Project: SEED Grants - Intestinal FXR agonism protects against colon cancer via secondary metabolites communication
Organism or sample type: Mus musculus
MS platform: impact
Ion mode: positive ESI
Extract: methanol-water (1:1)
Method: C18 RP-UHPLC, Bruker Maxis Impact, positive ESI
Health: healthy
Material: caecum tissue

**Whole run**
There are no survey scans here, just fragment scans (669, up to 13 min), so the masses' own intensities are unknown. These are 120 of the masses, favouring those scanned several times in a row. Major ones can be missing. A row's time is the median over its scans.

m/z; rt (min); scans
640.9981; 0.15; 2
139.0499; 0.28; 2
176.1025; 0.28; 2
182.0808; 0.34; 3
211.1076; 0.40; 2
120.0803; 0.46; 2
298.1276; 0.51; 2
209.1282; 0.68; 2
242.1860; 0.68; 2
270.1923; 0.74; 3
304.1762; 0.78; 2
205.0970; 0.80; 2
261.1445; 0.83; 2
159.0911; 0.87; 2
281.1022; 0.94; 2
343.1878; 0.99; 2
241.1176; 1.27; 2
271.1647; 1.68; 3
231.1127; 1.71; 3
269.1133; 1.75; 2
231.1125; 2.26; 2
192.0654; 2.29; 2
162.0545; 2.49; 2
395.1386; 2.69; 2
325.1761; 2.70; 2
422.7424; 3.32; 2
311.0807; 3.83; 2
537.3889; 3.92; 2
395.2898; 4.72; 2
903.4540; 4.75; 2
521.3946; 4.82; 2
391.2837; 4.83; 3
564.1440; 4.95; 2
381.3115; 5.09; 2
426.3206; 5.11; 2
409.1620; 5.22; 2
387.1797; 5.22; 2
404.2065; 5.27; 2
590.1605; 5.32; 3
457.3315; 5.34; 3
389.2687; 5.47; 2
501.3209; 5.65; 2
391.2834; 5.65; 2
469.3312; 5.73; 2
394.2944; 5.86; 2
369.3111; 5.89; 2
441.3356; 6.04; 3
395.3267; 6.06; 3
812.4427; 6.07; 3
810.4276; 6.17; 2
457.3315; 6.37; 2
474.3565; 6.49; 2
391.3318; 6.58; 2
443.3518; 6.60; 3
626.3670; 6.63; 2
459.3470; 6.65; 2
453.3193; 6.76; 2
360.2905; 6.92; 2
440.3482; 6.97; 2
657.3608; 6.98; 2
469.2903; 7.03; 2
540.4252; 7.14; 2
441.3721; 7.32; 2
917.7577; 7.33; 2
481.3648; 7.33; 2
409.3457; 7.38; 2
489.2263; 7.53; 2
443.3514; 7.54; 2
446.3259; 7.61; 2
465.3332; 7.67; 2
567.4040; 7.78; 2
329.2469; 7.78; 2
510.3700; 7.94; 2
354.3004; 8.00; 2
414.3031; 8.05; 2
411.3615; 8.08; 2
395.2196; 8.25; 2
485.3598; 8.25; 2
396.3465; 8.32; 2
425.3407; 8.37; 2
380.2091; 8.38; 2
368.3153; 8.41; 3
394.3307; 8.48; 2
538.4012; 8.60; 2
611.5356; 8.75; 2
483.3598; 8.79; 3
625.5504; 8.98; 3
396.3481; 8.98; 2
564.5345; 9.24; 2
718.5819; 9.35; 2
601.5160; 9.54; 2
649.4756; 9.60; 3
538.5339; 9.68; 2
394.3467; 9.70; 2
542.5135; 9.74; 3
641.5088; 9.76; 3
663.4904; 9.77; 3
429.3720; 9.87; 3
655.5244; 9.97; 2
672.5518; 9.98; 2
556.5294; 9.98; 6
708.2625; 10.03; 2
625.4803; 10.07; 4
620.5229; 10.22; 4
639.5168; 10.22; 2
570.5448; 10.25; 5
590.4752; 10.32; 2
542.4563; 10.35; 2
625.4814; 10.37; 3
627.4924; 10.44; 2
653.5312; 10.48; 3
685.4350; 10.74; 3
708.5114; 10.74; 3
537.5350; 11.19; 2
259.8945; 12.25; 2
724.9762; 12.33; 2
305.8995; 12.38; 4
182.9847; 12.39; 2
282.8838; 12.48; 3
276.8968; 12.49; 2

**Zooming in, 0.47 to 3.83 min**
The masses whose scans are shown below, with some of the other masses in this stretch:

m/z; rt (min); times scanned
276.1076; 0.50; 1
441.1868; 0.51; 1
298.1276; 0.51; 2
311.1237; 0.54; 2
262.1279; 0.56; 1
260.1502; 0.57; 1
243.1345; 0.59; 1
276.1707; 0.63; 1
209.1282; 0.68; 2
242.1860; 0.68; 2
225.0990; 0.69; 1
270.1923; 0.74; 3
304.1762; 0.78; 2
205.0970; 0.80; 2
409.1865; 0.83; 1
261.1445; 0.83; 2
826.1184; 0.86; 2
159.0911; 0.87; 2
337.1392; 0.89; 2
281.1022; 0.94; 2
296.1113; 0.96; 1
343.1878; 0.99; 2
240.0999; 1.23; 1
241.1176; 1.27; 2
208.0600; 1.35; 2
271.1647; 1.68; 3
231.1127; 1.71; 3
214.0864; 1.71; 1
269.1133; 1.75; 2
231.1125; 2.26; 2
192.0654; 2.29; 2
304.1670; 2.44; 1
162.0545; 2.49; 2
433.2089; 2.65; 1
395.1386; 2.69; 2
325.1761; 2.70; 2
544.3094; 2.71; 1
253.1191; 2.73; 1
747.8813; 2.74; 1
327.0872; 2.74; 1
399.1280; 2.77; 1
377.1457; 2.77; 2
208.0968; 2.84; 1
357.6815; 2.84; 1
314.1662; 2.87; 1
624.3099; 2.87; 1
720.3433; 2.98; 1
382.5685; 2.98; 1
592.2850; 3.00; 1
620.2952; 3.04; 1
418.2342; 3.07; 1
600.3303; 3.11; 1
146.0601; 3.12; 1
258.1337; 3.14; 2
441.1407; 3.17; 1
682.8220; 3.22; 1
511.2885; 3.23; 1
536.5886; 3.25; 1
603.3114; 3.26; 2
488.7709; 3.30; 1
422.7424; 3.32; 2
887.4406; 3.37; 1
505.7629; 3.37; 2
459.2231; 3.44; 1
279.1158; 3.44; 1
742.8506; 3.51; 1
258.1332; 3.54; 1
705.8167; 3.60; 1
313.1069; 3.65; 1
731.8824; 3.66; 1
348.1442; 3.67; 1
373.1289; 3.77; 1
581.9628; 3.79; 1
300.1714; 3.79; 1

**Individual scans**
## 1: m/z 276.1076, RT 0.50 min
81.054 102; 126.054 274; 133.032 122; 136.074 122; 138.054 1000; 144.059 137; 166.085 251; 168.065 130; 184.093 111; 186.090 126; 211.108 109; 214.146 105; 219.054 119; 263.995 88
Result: [M+H-H2O]+ of C11H19NO8; best candidate, uncertain: N-Acetylmuramic Acid, CC(=O)NC1C(O)OC(CO)C(O)C1OC(C)C(=O)O. Estimated probability 0.58.
Chance of each structure for C11H19NO8 [M+H-H2O]+: N-Acetylmuramic Acid, CC(=O)NC1C(O)OC(CO)C(O)C1OC(C)C(=O)O 0.58; 2-Acetamido-4-O-(1-carboxyethyl)-2-deoxyglucose, CC(=O)NC1C(O)OC(CO)C(OC(C)C(=O)O)C1O 0.04; something else 0.38
Peak assignments: 126.054 = C6H8NO2+; 138.054 = C7H8NO2+; 166.085 = C9H12NO2+; 168.065 = C8H10NO3+

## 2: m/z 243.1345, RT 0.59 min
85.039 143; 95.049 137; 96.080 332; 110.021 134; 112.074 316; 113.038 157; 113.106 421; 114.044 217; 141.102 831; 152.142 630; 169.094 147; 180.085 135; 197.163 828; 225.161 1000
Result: By mass alone: 141.102 C7H13N2O+, 96.080 C6H10N+, 95.049 C6H7O+, 85.039 C3H5N2O+. Formula: undetermined. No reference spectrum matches.

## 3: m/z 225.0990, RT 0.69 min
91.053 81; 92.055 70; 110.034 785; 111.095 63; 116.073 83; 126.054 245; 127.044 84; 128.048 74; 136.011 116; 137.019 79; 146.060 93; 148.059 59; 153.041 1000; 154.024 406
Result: C9H13N4O3+; most likely C9H12N4O3 as [M+H]+. No structure assigned. This scan alone may not settle the call. Estimated probability 0.78.
Peak assignments: 110.034 = C4H4N3O+; 126.054 = C6H8NO2+ (loss of C3H5N3O); 154.024 = C5H4N3O3+ (loss of C4H9N)

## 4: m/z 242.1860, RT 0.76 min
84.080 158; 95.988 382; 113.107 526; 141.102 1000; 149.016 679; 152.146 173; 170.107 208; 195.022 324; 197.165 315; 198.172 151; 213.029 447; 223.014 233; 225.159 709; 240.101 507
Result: C12H24N3O2+; most likely C12H23N3O2 as [M+H]+. No structure assigned. Much of the strong signal is not assigned to this ion.

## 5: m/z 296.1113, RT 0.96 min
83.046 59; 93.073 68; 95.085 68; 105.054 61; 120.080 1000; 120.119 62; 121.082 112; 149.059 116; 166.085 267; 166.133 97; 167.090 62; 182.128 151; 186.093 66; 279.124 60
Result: Ion formula probably C14H18NO6+. This scan alone may not settle the call. Estimated probability 0.65.
Peak assignments: 95.085 = C7H11+; 105.054 = C4H9O3+; 120.080 = C8H10N+; 149.059 = C9H9O2+; 166.085 = C9H12NO2+

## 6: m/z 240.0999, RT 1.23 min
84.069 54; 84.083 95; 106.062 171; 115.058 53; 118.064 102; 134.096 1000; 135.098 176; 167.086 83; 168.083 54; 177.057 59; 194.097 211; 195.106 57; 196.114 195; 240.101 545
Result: By mass alone: 134.096 C9H12N+, 118.064 C8H8N+. Formula: undetermined. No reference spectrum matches.

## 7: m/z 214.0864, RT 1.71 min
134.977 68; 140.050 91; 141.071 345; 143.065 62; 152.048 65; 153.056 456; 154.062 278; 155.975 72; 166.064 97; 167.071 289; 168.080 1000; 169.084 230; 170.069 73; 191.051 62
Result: Ion formula probably C13H12NO2+. This ion alone may not settle the call.

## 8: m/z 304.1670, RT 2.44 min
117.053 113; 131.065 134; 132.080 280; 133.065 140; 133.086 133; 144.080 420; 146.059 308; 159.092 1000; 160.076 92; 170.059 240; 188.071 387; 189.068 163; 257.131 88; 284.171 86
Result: By mass alone: 144.080 C10H10N+, 132.080 C9H10N+. Formula: undetermined. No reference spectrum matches.

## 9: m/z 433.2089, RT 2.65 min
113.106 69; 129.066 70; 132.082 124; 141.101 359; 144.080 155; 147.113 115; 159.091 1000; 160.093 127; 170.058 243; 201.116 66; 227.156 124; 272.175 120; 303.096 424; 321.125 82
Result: By mass alone: 144.080 C10H10N+, 129.066 C5H9N2O2+. Formula: undetermined. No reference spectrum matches.

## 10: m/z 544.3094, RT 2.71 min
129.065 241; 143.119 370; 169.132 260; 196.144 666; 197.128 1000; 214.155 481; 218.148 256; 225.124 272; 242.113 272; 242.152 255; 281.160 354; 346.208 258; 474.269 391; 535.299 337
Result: By mass alone: 129.065 C5H9N2O2+. Formula: undetermined. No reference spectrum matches.

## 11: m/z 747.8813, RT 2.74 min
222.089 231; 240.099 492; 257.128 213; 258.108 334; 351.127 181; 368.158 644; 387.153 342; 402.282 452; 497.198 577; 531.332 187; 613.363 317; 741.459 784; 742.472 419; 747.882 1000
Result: Formula: undetermined. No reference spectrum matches.

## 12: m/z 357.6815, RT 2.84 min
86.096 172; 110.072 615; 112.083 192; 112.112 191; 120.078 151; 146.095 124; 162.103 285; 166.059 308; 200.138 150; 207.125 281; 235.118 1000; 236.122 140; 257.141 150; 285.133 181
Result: By mass alone: 112.112 C7H14N+, 86.096 C5H12N+. Often a marker: 86.096 (leucine or isoleucine immonium); isomers are possible. Formula: undetermined. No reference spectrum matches.

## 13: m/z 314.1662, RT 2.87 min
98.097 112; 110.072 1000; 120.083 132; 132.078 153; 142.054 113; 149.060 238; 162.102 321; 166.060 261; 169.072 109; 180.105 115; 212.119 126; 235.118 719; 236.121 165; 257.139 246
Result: By mass alone: 162.102 C9H12N3+, 98.097 C6H12N+. Formula: undetermined. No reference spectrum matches.

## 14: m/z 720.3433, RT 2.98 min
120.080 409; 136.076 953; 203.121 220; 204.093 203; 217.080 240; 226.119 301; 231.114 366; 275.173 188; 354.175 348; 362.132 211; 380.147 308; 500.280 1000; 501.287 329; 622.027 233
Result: By mass alone: 136.076 C8H10NO+, 120.080 C8H10N+. Often a marker: 136.076 (tyrosine immonium), 120.080 (phenylalanine immonium); isomers are possible. Formula: undetermined. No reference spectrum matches.

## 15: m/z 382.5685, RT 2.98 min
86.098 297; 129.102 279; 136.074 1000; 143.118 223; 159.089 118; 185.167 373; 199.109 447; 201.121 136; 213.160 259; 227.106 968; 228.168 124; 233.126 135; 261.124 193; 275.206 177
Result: By mass alone: 143.118 C7H15N2O+, 129.102 C6H13N2O+. Formula: undetermined. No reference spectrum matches.

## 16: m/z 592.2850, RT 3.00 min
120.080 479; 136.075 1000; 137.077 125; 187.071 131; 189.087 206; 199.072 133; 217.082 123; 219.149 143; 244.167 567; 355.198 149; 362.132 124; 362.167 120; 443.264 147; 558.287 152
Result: By mass alone: 136.075 C8H10NO+, 120.080 C8H10N+. Often a marker: 136.075 (tyrosine immonium), 120.080 (phenylalanine immonium); isomers are possible. Formula: undetermined. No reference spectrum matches.

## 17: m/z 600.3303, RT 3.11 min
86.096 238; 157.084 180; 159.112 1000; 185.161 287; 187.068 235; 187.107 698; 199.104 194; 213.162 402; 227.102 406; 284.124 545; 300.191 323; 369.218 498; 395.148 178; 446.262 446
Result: By mass alone: 86.096 C5H12N+. Often a marker: 86.096 (leucine or isoleucine immonium); isomers are possible. Formula: undetermined. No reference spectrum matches.

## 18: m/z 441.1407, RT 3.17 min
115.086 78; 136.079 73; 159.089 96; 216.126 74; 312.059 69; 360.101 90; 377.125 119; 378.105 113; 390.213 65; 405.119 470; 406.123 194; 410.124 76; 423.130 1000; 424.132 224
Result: Neutral losses: H2O to 423.130, 2 H2O to 405.119, CH2O2 + H2O to 377.125. By mass alone: 115.086 C5H11N2O+. Tentative formulas, best first: C19H23F2N4O4S+ 0.09. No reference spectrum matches.

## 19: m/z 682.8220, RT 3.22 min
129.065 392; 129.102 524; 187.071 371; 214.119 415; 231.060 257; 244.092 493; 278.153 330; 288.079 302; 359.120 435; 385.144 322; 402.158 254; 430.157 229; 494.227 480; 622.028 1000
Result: By mass alone: 129.102 C6H13N2O+, 129.065 C5H9N2O2+. Formula: undetermined. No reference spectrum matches.

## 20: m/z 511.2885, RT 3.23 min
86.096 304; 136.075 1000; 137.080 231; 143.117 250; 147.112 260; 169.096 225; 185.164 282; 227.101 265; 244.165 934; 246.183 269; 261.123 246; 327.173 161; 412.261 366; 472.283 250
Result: By mass alone: 147.112 C6H15N2O2+, 136.075 C8H10NO+, 86.096 C5H12N+. Often a marker: 136.075 (tyrosine immonium), 86.096 (leucine or isoleucine immonium); isomers are possible. Formula: undetermined. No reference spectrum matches.

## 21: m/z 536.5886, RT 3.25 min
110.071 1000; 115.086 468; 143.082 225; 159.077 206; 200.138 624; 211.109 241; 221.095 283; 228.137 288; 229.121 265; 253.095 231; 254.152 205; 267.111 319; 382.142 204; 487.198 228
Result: By mass alone: 115.086 C5H11N2O+, 110.071 C5H8N3+. Often a marker: 110.071 (histidine immonium); isomers are possible. Formula: undetermined. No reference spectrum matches.

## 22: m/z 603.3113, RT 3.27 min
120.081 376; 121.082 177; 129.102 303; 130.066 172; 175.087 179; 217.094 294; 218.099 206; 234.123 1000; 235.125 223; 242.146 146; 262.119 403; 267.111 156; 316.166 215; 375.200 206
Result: By mass alone: 129.102 C6H13N2O+, 120.081 C8H10N+. Often a marker: 120.081 (phenylalanine immonium); isomers are possible. Formula: undetermined. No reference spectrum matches.

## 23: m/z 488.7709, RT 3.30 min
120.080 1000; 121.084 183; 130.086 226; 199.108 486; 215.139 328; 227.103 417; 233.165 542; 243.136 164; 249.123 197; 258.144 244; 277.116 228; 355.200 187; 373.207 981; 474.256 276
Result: By mass alone: 130.086 C6H12NO2+, 120.080 C8H10N+. Often a marker: 120.080 (phenylalanine immonium); isomers are possible. Formula: undetermined. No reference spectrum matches.

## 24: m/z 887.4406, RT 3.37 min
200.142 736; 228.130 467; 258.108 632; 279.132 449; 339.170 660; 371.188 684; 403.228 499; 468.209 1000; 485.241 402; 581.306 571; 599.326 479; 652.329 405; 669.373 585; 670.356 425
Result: Ion formula probably C44H59N10O10+. This ion alone may not settle the call. Estimated probability 0.56.
Peak assignments: 200.142 = C14H18N+; 228.130 = C5H18N5O5+; 279.132 = C14H19N2O4+; 339.170 = C20H23N2O3+

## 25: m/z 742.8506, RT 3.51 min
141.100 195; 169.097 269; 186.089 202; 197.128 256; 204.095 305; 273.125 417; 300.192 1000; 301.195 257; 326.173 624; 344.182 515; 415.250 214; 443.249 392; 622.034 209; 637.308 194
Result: By mass alone: 169.097 C8H13N2O2+. Formula: undetermined. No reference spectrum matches.

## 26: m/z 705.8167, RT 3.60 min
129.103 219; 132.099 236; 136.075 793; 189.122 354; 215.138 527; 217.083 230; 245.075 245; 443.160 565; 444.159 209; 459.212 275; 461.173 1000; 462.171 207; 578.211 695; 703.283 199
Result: By mass alone: 136.075 C8H10NO+. Often a marker: 136.075 (tyrosine immonium); isomers are possible. Formula: undetermined. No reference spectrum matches.

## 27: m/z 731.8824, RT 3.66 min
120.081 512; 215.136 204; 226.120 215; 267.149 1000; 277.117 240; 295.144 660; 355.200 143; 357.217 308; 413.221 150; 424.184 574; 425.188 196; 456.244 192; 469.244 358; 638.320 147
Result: By mass alone: 120.081 C8H10N+. Often a marker: 120.081 (phenylalanine immonium); isomers are possible. Formula: undetermined. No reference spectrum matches.

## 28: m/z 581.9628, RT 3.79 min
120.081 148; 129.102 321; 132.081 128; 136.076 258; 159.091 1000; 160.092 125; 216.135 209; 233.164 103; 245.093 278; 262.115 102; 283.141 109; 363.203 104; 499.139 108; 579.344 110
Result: By mass alone: 159.091 C10H11N2+, 136.076 C8H10NO+, 132.081 C9H10N+, 129.102 C6H13N2O+, 120.081 C8H10N+. Often a marker: 159.091 (tryptophan immonium), 136.076 (tyrosine immonium); isomers are possible. Formula: undetermined. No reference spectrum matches.

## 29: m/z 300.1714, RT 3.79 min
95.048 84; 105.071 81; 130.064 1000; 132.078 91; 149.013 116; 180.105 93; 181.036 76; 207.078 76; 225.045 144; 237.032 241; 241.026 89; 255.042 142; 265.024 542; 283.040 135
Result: Ion formula probably C17H22N3O2+. This scan alone may not settle the call. Much of the strong signal is not assigned to this ion.

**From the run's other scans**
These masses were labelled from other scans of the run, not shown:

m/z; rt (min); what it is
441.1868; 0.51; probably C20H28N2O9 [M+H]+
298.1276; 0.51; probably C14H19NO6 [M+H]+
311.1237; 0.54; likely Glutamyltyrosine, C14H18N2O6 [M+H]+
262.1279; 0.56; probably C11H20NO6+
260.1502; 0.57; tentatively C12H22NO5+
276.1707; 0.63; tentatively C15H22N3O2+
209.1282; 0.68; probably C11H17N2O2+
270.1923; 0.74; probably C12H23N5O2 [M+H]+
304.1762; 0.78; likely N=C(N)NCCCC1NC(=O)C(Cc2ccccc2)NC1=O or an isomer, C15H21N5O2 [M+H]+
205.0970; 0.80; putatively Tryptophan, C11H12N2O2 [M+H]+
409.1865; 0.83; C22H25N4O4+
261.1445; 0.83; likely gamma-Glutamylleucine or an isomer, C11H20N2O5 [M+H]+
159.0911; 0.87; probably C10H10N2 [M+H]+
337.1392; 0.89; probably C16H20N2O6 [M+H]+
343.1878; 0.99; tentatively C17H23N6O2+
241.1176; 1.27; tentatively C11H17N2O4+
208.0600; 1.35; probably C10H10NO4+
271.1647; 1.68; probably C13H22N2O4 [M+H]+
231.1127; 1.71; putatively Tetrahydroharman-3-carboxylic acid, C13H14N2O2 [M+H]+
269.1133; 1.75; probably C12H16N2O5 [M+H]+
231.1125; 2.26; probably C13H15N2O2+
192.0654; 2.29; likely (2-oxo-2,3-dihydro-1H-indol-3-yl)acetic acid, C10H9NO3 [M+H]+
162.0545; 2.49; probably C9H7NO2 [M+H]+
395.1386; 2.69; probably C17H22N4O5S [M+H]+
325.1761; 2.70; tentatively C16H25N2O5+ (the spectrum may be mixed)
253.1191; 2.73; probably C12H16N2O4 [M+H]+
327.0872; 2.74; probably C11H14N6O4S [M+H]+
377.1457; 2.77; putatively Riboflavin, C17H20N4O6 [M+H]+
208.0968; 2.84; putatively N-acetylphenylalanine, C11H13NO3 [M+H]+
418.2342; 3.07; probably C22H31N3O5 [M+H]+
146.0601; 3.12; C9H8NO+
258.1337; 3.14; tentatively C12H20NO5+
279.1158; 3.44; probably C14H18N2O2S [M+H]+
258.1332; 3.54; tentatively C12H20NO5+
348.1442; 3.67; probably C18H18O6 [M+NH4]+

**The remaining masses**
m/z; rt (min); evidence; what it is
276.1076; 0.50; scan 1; tentatively N-Acetylmuramic Acid, C11H19NO8 [M+H-H2O]+
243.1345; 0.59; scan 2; no label
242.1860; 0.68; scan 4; probably C12H23N3O2 [M+H]+ (the spectrum may be mixed)
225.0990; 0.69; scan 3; probably C9H12N4O3 [M+H]+
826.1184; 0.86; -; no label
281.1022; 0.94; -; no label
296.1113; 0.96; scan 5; tentatively C14H18NO6+
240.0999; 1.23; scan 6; no label
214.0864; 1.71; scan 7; tentatively C13H12NO2+
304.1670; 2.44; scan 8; no label
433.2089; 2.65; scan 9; no label
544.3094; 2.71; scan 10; no label
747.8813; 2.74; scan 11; no label
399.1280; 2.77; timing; probably [M+Na]+ of the molecule that gives 377.1457 (putatively Riboflavin)
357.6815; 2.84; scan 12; no label
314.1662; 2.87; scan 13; no label
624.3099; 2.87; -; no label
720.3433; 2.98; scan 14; no label
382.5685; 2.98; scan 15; no label
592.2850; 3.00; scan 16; no label
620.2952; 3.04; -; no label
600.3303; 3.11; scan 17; no label
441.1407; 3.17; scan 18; no label
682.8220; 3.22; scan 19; no label
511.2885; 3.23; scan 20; no label
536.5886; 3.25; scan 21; no label
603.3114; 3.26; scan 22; no label
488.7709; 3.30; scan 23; no label
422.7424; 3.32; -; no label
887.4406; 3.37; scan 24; tentatively C44H59N10O10+
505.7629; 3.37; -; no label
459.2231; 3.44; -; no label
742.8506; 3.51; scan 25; no label
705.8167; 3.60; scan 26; no label
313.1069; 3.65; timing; probably [M+H-H2O]+ of the molecule that gives 348.1442 (C18H18O6)
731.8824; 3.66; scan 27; no label
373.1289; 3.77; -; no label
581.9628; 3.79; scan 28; no label
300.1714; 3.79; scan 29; tentatively C17H22N3O2+ (the spectrum may be mixed)

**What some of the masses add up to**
- At 2.77 min, 2 masses probably come from one molecule, putatively Riboflavin (C17H20N4O6): 377.1457 [M+H]+ and 399.1280 [M+Na]+.
- At 3.67 min, 2 masses probably come from one molecule, C18H18O6: 348.1442 [M+NH4]+ and 313.1069 [M+H-H2O]+.